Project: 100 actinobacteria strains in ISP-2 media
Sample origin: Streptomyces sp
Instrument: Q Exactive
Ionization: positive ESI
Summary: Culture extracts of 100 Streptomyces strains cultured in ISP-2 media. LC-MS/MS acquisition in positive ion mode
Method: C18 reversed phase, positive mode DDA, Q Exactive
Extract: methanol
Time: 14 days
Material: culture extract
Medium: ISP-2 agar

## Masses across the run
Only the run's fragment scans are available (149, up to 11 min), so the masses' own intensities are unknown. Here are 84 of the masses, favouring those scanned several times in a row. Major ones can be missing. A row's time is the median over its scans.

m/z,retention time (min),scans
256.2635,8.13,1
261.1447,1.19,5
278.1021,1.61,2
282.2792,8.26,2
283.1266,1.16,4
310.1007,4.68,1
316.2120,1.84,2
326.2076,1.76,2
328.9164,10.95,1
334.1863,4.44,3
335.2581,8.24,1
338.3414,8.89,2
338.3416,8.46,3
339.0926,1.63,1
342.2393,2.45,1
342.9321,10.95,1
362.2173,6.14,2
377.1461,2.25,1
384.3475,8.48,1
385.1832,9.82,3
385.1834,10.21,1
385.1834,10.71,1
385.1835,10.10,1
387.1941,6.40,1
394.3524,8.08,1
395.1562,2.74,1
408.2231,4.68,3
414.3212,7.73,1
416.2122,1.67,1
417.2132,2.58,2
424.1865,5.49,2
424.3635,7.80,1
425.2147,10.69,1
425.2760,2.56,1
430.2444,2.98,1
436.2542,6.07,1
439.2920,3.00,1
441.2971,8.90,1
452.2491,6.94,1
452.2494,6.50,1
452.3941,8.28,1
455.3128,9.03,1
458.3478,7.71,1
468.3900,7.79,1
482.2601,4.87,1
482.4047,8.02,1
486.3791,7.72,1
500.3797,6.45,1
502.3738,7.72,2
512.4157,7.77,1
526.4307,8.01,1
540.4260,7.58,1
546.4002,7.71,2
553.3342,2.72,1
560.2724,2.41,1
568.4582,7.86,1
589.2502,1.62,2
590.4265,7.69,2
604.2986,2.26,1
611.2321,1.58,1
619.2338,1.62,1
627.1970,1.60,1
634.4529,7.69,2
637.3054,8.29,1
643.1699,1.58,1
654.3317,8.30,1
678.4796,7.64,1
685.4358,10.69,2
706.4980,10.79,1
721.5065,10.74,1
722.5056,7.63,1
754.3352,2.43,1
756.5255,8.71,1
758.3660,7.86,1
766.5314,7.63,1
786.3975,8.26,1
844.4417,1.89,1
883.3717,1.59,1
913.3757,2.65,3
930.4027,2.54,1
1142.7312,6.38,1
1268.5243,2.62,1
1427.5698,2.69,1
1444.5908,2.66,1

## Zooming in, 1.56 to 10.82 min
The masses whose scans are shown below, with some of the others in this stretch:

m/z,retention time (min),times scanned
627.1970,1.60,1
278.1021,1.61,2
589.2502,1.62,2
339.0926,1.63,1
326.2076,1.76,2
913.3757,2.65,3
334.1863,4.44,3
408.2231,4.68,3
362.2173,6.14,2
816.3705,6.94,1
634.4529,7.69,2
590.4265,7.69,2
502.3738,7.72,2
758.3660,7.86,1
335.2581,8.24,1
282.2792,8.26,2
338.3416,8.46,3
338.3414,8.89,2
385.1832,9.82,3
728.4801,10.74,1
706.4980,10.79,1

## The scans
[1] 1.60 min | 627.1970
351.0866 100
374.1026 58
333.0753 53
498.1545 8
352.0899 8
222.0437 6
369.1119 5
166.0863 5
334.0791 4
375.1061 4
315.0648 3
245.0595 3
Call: Ranked ion formulas (unconfirmed): C34H31N2O10+ 0.10.

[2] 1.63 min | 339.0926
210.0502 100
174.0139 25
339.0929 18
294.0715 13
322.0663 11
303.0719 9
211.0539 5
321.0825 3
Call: Mass differences fit NH3 to 322.0663, CH3NO to 294.0715. Ranked ion formulas (unconfirmed): C16H20ClN2O2S+ 0.57; C13H15N4O7+ 0.35. Top candidate: [M+H]+ of C16H19ClN2O2S. Under C16H20ClN2O2S+: assigned ions: 322.0663 C16H17ClNO2S+, 303.0719 C16H16ClN2S+, 294.0715 C15H17ClNOS+, 174.0139 C7H9ClNS+.

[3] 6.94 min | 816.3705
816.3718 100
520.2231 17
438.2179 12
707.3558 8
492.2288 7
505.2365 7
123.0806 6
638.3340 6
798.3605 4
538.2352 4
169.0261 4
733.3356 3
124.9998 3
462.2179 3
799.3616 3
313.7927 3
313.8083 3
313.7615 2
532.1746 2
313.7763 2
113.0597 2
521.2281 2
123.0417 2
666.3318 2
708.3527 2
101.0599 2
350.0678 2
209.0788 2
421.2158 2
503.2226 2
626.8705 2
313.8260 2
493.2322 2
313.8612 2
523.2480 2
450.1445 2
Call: Mass differences fit H2O to 798.3605. Small ions: 123.0806 C8H11O+, 113.0597 C6H9O2+, 101.0599 C5H9O2+.

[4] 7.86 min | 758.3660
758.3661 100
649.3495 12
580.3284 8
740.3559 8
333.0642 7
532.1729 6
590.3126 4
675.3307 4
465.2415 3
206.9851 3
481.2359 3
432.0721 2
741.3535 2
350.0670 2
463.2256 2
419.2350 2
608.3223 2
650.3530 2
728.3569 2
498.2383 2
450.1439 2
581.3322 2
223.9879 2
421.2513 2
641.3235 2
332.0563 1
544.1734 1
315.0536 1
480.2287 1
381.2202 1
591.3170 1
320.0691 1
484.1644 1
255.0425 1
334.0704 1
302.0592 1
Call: Mass differences fit H2O to 740.3559, CH2O to 728.3569. Ranked ion formulas (unconfirmed): C43H56N3O5S2+ 0.30.

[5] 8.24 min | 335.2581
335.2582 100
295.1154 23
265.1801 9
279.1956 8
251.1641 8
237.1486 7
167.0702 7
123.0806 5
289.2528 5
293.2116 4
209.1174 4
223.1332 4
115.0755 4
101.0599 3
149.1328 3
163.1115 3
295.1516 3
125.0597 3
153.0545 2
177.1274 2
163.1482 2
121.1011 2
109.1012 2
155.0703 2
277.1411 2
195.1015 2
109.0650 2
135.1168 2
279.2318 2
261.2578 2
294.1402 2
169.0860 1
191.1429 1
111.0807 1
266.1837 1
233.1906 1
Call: Tentative composition C21H35O3+.
Structure candidates for C21H34O3 [M+H]+, most likely first:
- 21% CCCC(C)CC(C)CC(C)C=C(C)c1oc(=O)c(C)c(O)c1C
- 79% none of these
Peaks:
- 101.0599 = C5H9O2+
- 109.0650 = C7H9O+
- 109.1012 = C8H13+
- 111.0807 = C7H11O+
- 115.0755 = C6H11O2+
- 121.1011 = C9H13+
- 123.0806 = C8H11O+
- 125.0597 = C7H9O2+
- 135.1168 = C10H15+
- 149.1328 = C11H17+
- 153.0545 = C8H9O3+
- 155.0703 = C8H11O3+
- 163.1115 = C11H15O+
- 163.1482 = C12H19+
- 167.0702 = C9H11O3+
- 169.0860 = C9H13O3+
- 177.1274 = C12H17O+
- 191.1429 = C13H19O+
- 195.1015 = C11H15O3+
- 209.1174 = C12H17O3+
- 223.1332 = C13H19O3+
- 233.1906 = C16H25O+
- 237.1486 = C14H21O3+ (loss of C7H14)
- 251.1641 = C15H23O3+ (loss of C6H12)
- 261.2578 = C19H33+ (loss of C2H2O3)
- 265.1801 = C16H25O3+ (loss of C5H10)
- 279.1956 = C17H27O3+ (loss of C4H8)
- 279.2318 = C18H31O2+ (loss of C3H4O)
- 289.2528 = C20H33O+ (loss of CH2O2)
- 293.2116 = C18H29O3+ (loss of C3H6)
- 335.2582 = C21H35O3+ (precursor)

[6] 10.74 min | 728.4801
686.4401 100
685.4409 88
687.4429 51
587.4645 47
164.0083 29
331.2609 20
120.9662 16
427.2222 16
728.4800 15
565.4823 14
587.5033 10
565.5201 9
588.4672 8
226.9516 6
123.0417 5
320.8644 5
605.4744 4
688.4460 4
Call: Tentatively the lipid PE 32:1;O (C37H72NO9P, [M+Na]+).
Peaks:
- 123.0417 = C5H8NaO2+
- 164.0083 = C2H8NNaO4P+
- 331.2609 = C20H36NaO2+
- 427.2222 = C20H37NaO6P+
- 565.5201 = C36H69O4+
- 587.4645 = C35H64NaO5+
- 685.4409 = C35H67NaO9P+ (loss of C2H5N)
- 686.4401 = C34H66NNaO9P+ (loss of C3H6)
- 728.4800 = C37H72NNaO9P+ (precursor)

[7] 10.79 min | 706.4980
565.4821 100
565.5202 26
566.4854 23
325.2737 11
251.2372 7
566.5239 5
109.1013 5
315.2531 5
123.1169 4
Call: Comes out with scan 6, and the two masses fit one molecule, C37H72NO9P, as [M+Na]+ there and [M+H]+ here. The ion is then C37H73NO9P+.
Peaks:
- 109.1013 = C8H13+
- 251.2372 = C17H31O+
- 315.2531 = C18H35O4+
- 325.2737 = C20H37O3+
- 565.4821 = C35H65O5+
- 565.5202 = C36H69O4+

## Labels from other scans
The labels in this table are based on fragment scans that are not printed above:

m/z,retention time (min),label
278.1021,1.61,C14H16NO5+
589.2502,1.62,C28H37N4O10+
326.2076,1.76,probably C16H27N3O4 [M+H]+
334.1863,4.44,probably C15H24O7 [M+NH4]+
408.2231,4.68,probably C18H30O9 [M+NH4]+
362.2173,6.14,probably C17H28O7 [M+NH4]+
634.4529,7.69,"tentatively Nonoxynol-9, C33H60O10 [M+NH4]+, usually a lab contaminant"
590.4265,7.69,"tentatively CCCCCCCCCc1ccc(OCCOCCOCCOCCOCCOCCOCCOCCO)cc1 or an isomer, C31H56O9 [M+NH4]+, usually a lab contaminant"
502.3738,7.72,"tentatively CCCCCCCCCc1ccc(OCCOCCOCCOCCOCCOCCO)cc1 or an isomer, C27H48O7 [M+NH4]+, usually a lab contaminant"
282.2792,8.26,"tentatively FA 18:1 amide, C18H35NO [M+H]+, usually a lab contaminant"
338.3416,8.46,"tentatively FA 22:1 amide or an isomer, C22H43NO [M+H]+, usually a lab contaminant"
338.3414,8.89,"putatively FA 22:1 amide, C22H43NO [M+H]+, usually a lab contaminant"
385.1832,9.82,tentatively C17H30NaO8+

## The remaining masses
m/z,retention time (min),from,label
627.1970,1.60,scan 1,unknown
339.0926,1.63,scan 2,unknown
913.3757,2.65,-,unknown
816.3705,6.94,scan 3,unknown
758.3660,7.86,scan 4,unknown
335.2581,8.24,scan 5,tentatively C21H35O3+
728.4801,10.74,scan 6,"tentatively PE 32:1;O, C37H72NO9P [M+Na]+"
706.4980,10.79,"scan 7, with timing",probably [M+H]+ of the molecule that gives 728.4801 (tentatively PE 32:1;O)

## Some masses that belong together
- At 10.74 min, 2 masses probably come from one molecule, tentatively PE 32:1;O (C37H72NO9P): 728.4801 [M+Na]+ and 706.4980 [M+H]+.